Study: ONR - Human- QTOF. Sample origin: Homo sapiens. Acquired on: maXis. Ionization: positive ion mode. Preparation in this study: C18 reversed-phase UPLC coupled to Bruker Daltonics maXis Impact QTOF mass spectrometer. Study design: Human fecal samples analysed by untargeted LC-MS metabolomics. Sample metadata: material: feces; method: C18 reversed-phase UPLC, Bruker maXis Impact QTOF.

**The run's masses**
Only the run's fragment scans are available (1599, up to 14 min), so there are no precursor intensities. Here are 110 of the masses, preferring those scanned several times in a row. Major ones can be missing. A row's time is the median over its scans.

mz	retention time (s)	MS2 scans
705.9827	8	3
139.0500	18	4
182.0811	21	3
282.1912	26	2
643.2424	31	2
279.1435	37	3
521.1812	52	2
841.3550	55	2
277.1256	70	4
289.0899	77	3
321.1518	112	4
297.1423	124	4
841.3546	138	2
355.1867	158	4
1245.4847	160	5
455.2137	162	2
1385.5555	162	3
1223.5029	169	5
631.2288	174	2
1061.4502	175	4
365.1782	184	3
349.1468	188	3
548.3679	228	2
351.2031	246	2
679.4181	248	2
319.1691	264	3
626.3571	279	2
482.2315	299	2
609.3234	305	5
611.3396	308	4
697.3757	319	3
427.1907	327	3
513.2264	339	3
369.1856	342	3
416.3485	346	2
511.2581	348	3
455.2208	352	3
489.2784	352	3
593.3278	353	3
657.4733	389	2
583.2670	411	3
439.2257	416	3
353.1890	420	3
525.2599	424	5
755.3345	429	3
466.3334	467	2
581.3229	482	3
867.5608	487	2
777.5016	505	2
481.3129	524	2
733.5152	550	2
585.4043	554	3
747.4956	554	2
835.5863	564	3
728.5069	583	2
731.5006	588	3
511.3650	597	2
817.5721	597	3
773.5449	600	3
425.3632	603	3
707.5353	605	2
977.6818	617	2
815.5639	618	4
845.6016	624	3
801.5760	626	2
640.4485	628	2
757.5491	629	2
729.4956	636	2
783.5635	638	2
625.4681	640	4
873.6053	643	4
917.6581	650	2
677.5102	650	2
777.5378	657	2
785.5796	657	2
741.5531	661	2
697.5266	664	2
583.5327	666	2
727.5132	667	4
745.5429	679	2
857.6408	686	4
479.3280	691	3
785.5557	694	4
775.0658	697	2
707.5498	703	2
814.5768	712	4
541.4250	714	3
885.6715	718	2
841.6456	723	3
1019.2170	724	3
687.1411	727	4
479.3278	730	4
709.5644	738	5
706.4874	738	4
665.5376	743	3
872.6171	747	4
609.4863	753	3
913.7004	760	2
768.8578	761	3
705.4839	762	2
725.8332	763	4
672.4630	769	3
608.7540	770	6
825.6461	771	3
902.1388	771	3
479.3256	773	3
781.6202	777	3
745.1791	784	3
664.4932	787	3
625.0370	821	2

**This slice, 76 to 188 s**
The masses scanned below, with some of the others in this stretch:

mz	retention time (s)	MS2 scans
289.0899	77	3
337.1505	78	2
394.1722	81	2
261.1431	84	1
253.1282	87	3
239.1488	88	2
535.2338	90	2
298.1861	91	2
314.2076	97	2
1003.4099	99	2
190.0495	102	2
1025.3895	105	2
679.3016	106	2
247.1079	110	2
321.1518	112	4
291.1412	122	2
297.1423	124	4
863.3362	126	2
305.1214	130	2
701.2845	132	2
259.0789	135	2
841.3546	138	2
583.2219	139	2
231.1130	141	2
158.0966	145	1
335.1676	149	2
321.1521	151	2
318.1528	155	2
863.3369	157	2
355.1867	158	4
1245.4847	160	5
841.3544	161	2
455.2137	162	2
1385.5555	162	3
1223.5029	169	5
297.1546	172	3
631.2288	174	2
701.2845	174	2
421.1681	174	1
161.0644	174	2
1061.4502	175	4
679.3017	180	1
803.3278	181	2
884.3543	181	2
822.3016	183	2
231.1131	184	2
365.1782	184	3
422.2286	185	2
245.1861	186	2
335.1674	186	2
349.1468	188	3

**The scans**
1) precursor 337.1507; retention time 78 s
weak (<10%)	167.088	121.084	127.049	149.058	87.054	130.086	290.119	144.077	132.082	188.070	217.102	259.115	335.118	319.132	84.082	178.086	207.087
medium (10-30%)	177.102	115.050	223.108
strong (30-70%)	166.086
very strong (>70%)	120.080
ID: C15H21N4O5+; most likely C15H20N4O5 as [M+H]+. No structure assigned. (p = 0.95). Likely class: Polypeptides.
Ranked candidates for C15H20N4O5 [M+H]+:
- NCC(=O)NCC(=O)NCC(=O)NC(Cc1ccccc1)C(=O)O (in silico) 22%
- other 78%
Peak formulas, by exact mass:
- 223.108 C11H15N2O3+
- 177.102 C10H13N2O+
- 166.086 C9H12NO2+
- 144.077 C5H10N3O2+
- 130.086 C6H12NO2+
- 127.049 C5H7N2O2+
- 120.080 C8H10N+
- 115.050 C4H7N2O2+
- 87.054 C3H7N2O+

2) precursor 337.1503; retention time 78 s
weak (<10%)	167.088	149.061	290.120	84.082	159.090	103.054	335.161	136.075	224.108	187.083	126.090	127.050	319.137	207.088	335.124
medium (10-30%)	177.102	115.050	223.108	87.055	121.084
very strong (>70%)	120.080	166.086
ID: C15H21N4O5+; most likely C15H20N4O5 as [M+H]+. No structure assigned. (p = 0.95). Likely class: Polypeptides.
Ranked candidates for C15H20N4O5 [M+H]+:
- NCC(=O)NCC(=O)NCC(=O)NC(Cc1ccccc1)C(=O)O (in silico) 22%
- other 78%
Peak formulas, by exact mass:
- 223.108 C11H15N2O3+
- 177.102 C10H13N2O+
- 166.086 C9H12NO2+
- 149.061 C9H9O2+
- 120.080 C8H10N+
- 115.050 C4H7N2O2+
- 103.054 C8H7+
- 87.055 C3H7N2O+
- 84.082 C5H10N+

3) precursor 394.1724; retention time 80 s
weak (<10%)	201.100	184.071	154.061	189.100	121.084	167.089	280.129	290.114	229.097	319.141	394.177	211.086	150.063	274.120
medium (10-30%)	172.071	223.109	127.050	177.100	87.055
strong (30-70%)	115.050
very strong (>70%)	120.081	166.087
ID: C17H24N5O6+; most likely C17H23N5O6 as [M+H]+. No structure assigned. (p = 0.98). Likely class: Polypeptides.
Ranked candidates for C17H23N5O6 [M+H]+:
- NCC(=O)NCC(=O)NCC(=O)NCC(=O)NC(Cc1ccccc1)C(=O)O (in silico) 22%
- other 78%
Peak formulas, by exact mass:
- 319.141 C15H19N4O4+ (loss of C2H5NO2)
- 290.114 C14H16N3O4+
- 280.129 C13H18N3O4+
- 274.120 C14H16N3O3+
- 229.097 C13H13N2O2+
- 211.086 C13H11N2O+
- 184.071 C7H10N3O3+
- 172.071 C6H10N3O3+
- 166.087 C9H12NO2+
- 154.061 C6H8N3O2+
- 127.050 C5H7N2O2+
- 120.081 C8H10N+
- 115.050 C4H7N2O2+
- 87.055 C3H7N2O+

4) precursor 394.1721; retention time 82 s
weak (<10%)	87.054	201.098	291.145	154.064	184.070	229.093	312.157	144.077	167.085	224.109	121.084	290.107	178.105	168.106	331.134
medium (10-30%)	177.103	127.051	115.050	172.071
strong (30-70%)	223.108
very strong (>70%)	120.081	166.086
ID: C17H24N5O6+; most likely C17H23N5O6 as [M+H]+. No structure assigned. (p = 0.99).
Ranked candidates for C17H23N5O6 [M+H]+:
- NCC(=O)NCC(=O)NCC(=O)NCC(=O)NC(Cc1ccccc1)C(=O)O (in silico) 22%
- other 78%
Peak formulas, by exact mass:
- 312.157 C14H22N3O5+ (loss of C3H2N2O)
- 291.145 C14H19N4O3+
- 229.093 C8H13N4O4+
- 223.108 C11H15N2O3+
- 201.098 C7H13N4O3+
- 184.070 C7H10N3O3+
- 177.103 C10H13N2O+
- 172.071 C6H10N3O3+
- 167.085 C13H11+
- 166.086 C9H12NO2+
- 154.064 C11H8N+
- 144.077 C5H10N3O2+
- 127.051 C5H7N2O2+
- 120.081 C8H10N+
- 115.050 C4H7N2O2+
- 87.054 C3H7N2O+

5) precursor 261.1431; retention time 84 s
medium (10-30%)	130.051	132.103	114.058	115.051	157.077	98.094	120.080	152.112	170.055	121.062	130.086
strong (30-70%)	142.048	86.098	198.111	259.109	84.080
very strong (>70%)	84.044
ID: Likely gamma-Glutamylleucine, CC(C)CC(NC(=O)CCC(N)C(=O)O)C(=O)O or a close isomer (C11H20N2O5, [M+H]+). (p = 0.85).
Ranked candidates for C11H20N2O5 [M+H]+:
- gamma-Glutamylleucine, CC(C)CC(NC(=O)CCC(N)C(=O)O)C(=O)O 44%
- gamma-Glu-Ile, CCC(C)C(NC(=O)CCC(N)C(=O)O)C(=O)O 5%
- CC(C)CC(NC(CCC(N)=O)C(=O)O)C(=O)O 4%
- Glu-Leu, CC(C)CC(NC(=O)C(N)CCC(=O)O)C(=O)O 3%
- other 44%
Peak formulas, by exact mass:
- 198.111 C10H16NO3+ (loss of CH5NO2)
- 157.077 C10H9N2+
- 142.048 C6H8NO3+
- 132.103 C6H14NO2+
- 130.086 C6H12NO2+
- 130.051 C5H8NO3+
- 121.062 C3H9N2O3+
- 120.080 C8H10N+
- 115.051 C4H7N2O2+
- 98.094 C6H12N+
- 84.080 C5H10N+
- 84.044 C4H6NO+

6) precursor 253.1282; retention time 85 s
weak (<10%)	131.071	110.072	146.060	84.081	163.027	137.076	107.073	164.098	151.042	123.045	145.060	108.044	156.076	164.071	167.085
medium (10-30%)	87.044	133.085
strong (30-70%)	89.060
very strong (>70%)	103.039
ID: C10H21O7+; most likely C10H20O7 as [M+H]+. No structure assigned. (p = 0.95).
Ranked candidates for C10H20O7 [M+H]+:
- O=C(CO)OCCOCCOCCOCCO 52%
- other 48%
Peak formulas, by exact mass:
- 133.085 C6H13O3+
- 131.071 C6H11O3+
- 123.045 C7H7O2+
- 103.039 C4H7O3+
- 89.060 C4H9O2+
- 87.044 C4H7O2+

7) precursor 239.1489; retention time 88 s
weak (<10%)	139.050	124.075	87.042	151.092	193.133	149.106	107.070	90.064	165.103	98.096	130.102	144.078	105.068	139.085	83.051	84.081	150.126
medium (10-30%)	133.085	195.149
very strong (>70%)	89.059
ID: C10H23O6+; most likely C10H22O6 as [M+H]+. No structure assigned. (p = 0.83).
Ranked candidates for C10H22O6 [M+H]+:
- pentaethylene glycol, OCCOCCOCCOCCOCCO 44%
- other 56%
Peak formulas, by exact mass:
- 133.085 C6H13O3+
- 89.059 C4H9O2+

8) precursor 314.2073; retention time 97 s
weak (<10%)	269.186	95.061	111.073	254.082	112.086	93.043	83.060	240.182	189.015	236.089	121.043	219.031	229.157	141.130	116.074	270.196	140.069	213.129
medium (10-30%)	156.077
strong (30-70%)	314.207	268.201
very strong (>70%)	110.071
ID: Ion formula C15H28N3O4+; adduct and structure open. (p = 0.99).
Peak formulas, by exact mass:
- 314.207 precursor
- 269.186 C14H25N2O3+ (loss of CH3NO)
- 268.201 C14H26N3O2+ (loss of CH2O2)
- 156.077 C6H10N3O2+
- 112.086 C5H10N3+
- 110.071 C5H8N3+
- 95.061 C5H7N2+
- 93.043 C5H5N2+
- 83.060 C4H7N2+

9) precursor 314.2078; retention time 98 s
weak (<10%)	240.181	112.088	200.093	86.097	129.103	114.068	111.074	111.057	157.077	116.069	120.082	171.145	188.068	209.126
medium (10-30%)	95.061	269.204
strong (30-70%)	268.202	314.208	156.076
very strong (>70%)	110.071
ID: Ion formula C15H28N3O4+; adduct and structure open. (p = 0.99).
Peak formulas, by exact mass:
- 314.208 precursor
- 268.202 C14H26N3O2+ (loss of CH2O2)
- 156.076 C6H10N3O2+
- 112.088 C5H10N3+
- 110.071 C5H8N3+
- 95.061 C5H7N2+

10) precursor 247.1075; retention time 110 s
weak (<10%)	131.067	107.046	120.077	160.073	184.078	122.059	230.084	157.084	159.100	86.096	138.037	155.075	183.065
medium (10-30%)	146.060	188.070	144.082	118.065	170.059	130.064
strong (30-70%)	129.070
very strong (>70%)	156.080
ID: C13H15N2O3+; most likely C13H14N2O3 as [M+H]+. No structure assigned. (p = 0.95).
Ranked candidates for C13H14N2O3 [M+H]+:
- O=C(O)C1Cc2c([nH]c3ccccc23)C(CO)N1 38%
- 3-(2-acetyl-1H-indol-3-yl)-2-aminopropanoic acid, CC(=O)c1[nH]c2ccccc2c1CC(N)C(=O)O 4%
- 3-(3-acetylindol-3-yl)-2-aminopropanoic acid, CC(=O)C1(CC(N)C(=O)O)C=Nc2ccccc21 3%
- other 55%
Peak formulas, by exact mass:
- 230.084 C13H12NO3+ (loss of NH3)
- 188.070 C11H10NO2+ (loss of C2H5NO)
- 170.059 C11H8NO+ (loss of C2H7NO2)
- 156.080 C11H10N+ (loss of C2H5NO3)
- 146.060 C9H8NO+
- 144.082 C10H10N+
- 130.064 C9H8N+
- 129.070 C10H9+
- 122.059 C7H8NO+
- 118.065 C8H8N+
- 107.046 C2H7N2O3+

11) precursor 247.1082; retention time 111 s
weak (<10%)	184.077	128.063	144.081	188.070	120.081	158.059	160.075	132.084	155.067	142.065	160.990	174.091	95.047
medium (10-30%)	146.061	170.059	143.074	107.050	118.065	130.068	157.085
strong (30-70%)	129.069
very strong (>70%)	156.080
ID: C13H15N2O3+; most likely C13H14N2O3 as [M+H]+. No structure assigned. (p = 0.97).
Ranked candidates for C13H14N2O3 [M+H]+:
- O=C(O)C1Cc2c([nH]c3ccccc23)C(CO)N1 38%
- 3-(2-acetyl-1H-indol-3-yl)-2-aminopropanoic acid, CC(=O)c1[nH]c2ccccc2c1CC(N)C(=O)O 4%
- 3-(3-acetylindol-3-yl)-2-aminopropanoic acid, CC(=O)C1(CC(N)C(=O)O)C=Nc2ccccc21 3%
- other 55%
Peak formulas, by exact mass:
- 188.070 C11H10NO2+ (loss of C2H5NO)
- 184.077 C12H10NO+ (loss of CH5NO2)
- 174.091 C11H12NO+ (loss of C2H3NO2)
- 170.059 C11H8NO+ (loss of C2H7NO2)
- 160.075 C10H10NO+ (loss of C3H5NO2)
- 158.059 C10H8NO+ (loss of C3H7NO2)
- 156.080 C11H10N+ (loss of C2H5NO3)
- 146.061 C9H8NO+
- 144.081 C10H10N+
- 142.065 C10H8N+
- 129.069 C10H9+
- 120.081 C8H10N+
- 118.065 C8H8N+
- 107.050 C7H7O+
- 95.047 C6H7O+

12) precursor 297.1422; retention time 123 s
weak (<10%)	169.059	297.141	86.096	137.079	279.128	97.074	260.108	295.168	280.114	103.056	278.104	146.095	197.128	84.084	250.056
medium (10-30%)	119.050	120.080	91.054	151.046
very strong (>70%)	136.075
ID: C14H21N2O5+; most likely C14H20N2O5 as [M+H]+. No structure assigned. (p = 0.94). Likely class: Carboxylic acids and derivatives.
Peak formulas, by exact mass:
- 297.141 precursor
- 169.059 C7H9N2O3+
- 136.075 C8H10NO+
- 120.080 C8H10N+
- 119.050 C8H7O+
- 97.074 C5H9N2+
- 91.054 C7H7+
- 86.096 C5H12N+

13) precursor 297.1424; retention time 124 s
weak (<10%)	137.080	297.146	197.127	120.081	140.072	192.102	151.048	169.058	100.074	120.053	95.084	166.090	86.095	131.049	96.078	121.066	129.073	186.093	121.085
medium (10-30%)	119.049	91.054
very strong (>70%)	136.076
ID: C14H21N2O5+; most likely C14H20N2O5 as [M+H]+. No structure assigned. (p = 0.93). Likely class: Carboxylic acids and derivatives.
Peak formulas, by exact mass:
- 297.146 precursor
- 197.127 C10H17N2O2+
- 192.102 C11H14NO2+
- 151.048 C7H7N2O2+
- 140.072 C7H10NO2+
- 136.076 C8H10NO+
- 120.081 C8H10N+
- 119.049 C8H7O+
- 100.074 C5H10NO+
- 95.084 C7H11+
- 91.054 C7H7+

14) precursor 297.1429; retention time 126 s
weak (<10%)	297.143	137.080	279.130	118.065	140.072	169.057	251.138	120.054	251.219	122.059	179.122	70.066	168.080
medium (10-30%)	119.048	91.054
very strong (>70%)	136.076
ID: C14H21N2O5+; most likely C14H20N2O5 as [M+H]+. No structure assigned. (p = 0.94). Likely class: Carboxylic acids and derivatives.
Peak formulas, by exact mass:
- 297.143 precursor
- 279.130 C14H19N2O4+ (loss of H2O)
- 251.138 C13H19N2O3+ (loss of CH2O2)
- 136.076 C8H10NO+
- 122.059 C7H8NO+
- 119.048 C8H7O+
- 118.065 C8H8N+
- 91.054 C7H7+

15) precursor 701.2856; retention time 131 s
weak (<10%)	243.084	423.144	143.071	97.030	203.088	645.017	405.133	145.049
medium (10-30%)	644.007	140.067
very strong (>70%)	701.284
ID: Best ion formula, uncertain: C27H50NaO19+. This ion alone may not settle the call.

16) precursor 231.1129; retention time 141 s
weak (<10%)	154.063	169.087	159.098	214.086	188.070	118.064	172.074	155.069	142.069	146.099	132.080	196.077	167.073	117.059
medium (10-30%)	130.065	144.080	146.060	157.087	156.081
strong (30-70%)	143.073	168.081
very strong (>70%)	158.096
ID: Tetrahydroharman-3-carboxylic acid, CC1NC(C(=O)O)Cc2c1[nH]c1ccccc21 or a close isomer (C13H14N2O2, [M+H]+). (p = 0.95). Likely class: Harmala alkaloids.
Ranked candidates for C13H14N2O2 [M+H]+:
- Tetrahydroharman-3-carboxylic acid, CC1NC(C(=O)O)Cc2c1[nH]c1ccccc21 46%
- CC1c2c([nH]c3ccccc23)CNC1C(=O)O 4%
- other 50%
Peak formulas, by exact mass:
- 214.086 C13H12NO2+ (loss of NH3)
- 188.070 C11H10NO2+ (loss of C2H5N)
- 172.074 C11H10NO+ (loss of C2H5NO)
- 168.081 C12H10N+ (loss of CH5NO2)
- 158.096 C11H12N+ (loss of C2H3NO2)
- 156.081 C11H10N+ (loss of C2H5NO2)
- 146.060 C9H8NO+ (loss of C4H7NO)
- 144.080 C10H10N+ (loss of C3H5NO2)
- 130.065 C9H8N+
- 118.064 C8H8N+

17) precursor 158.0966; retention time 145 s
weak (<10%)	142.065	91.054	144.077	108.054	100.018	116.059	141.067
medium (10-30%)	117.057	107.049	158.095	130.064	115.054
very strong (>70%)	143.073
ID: Ion formula C11H12N+; adduct and structure open. Possibly formed in the source. (p = 1.00).
Peak formulas, by exact mass:
- 158.095 precursor
- 142.065 C10H8N+ (loss of CH4)
- 130.064 C9H8N+ (loss of C2H4)
- 115.054 C9H7+ (loss of C2H5N)
- 91.054 C7H7+ (loss of C4H5N)

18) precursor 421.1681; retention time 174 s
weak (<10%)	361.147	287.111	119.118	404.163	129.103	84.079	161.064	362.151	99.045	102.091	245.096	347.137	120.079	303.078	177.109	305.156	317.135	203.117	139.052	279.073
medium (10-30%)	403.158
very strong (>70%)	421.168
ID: Best ion formula, uncertain: C16H30NaO11+. A better scan would help confirm this. (p = 0.84).
Peak formulas, by exact mass:
- 421.168 precursor
- 403.158 C16H28NaO10+ (loss of H2O)
- 361.147 C14H26NaO9+ (loss of C2H4O2)
- 347.137 C15H23O9+
- 279.073 C10H15O9+
- 99.045 C5H7O2+

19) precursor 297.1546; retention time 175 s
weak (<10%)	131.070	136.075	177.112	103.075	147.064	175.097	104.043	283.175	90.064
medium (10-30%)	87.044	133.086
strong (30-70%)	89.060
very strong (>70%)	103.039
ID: Likely magnesium adduct ion: MgC10H24N3O4Na+. (p = 0.57)

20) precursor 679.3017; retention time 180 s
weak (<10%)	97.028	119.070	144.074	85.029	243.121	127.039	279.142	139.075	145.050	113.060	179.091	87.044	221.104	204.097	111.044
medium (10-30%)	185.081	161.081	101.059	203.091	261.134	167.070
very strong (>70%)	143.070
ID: Best ion formula, uncertain: C27H51O19+. A better scan would help confirm this. (p = 0.82).
Peak formulas, by exact mass:
- 261.134 C12H21O6+
- 243.121 C12H19O5+
- 203.091 C9H15O5+
- 185.081 C9H13O4+
- 167.070 C9H11O3+
- 161.081 C7H13O4+
- 143.070 C7H11O3+
- 119.070 C5H11O3+
- 101.059 C5H9O2+
- 97.028 C5H5O2+
- 85.029 C4H5O2+

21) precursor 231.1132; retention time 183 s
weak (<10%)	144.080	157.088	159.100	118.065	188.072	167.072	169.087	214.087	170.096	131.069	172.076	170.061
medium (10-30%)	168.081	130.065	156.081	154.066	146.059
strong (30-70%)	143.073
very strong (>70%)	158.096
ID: Tetrahydroharman-3-carboxylic acid, CC1NC(C(=O)O)Cc2c1[nH]c1ccccc21 or a close isomer (C13H14N2O2, [M+H]+). (p = 0.95). Likely class: Harmala alkaloids.
Ranked candidates for C13H14N2O2 [M+H]+:
- Tetrahydroharman-3-carboxylic acid, CC1NC(C(=O)O)Cc2c1[nH]c1ccccc21 37%
- CC1c2c([nH]c3ccccc23)CNC1C(=O)O 4%
- other 59%
Peak formulas, by exact mass:
- 188.072 C11H10NO2+ (loss of C2H5N)
- 168.081 C12H10N+ (loss of CH5NO2)
- 158.096 C11H12N+ (loss of C2H3NO2)
- 156.081 C11H10N+ (loss of C2H5NO2)
- 154.066 C11H8N+ (loss of C2H7NO2)
- 146.059 C9H8NO+ (loss of C4H7NO)
- 144.080 C10H10N+ (loss of C3H5NO2)
- 130.065 C9H8N+
- 118.065 C8H8N+

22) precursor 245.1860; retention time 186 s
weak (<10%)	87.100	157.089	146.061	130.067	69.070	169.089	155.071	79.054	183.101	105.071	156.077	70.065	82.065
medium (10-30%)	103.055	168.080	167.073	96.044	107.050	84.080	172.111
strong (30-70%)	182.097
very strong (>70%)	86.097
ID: C12H25N2O3+; most likely C12H24N2O3 as [M+H]+. No structure assigned. (p = 0.75). Likely class: Carboxylic acids and derivatives.
Peak formulas, by exact mass:
- 130.067 C9H8N+
- 107.050 C7H7O+
- 105.071 C8H9+
- 103.055 C8H7+
- 96.044 C5H6NO+
- 86.097 C5H12N+
- 84.080 C5H10N+
- 82.065 C5H8N+
- 79.054 C6H7+
- 70.065 C4H8N+
- 69.070 C5H9+

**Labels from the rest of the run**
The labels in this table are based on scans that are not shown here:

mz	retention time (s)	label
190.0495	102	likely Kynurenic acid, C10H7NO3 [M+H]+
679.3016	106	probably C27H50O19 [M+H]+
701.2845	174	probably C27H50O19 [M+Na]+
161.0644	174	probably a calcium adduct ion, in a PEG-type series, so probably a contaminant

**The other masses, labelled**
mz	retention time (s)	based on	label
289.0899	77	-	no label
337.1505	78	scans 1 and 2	probably C15H20N4O5 [M+H]+
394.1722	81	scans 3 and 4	probably C17H23N5O6 [M+H]+
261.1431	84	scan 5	likely gamma-Glutamylleucine or an isomer, C11H20N2O5 [M+H]+
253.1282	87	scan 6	probably C10H20O7 [M+H]+
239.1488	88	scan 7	probably C10H22O6 [M+H]+
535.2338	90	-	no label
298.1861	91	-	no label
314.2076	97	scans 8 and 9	C15H28N3O4+
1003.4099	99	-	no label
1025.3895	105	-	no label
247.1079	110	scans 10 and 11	probably C13H14N2O3 [M+H]+
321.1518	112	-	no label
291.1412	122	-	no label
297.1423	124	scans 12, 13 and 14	probably C14H20N2O5 [M+H]+
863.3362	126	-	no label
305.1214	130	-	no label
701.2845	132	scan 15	tentatively C27H50NaO19+
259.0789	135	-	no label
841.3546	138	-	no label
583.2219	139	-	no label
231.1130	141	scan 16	Tetrahydroharman-3-carboxylic acid or an isomer, C13H14N2O2 [M+H]+
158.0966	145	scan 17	C11H12N+
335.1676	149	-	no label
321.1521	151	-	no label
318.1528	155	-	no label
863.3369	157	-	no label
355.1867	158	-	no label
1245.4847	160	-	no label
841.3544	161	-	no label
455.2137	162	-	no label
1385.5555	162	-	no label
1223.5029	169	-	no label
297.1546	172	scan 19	probably a magnesium adduct ion
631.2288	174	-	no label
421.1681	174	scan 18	tentatively C16H30NaO11+
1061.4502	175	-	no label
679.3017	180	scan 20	tentatively C27H51O19+
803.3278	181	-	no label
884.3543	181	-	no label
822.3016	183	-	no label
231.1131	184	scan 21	Tetrahydroharman-3-carboxylic acid or an isomer, C13H14N2O2 [M+H]+
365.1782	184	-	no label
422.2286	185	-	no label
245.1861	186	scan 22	probably C12H24N2O3 [M+H]+
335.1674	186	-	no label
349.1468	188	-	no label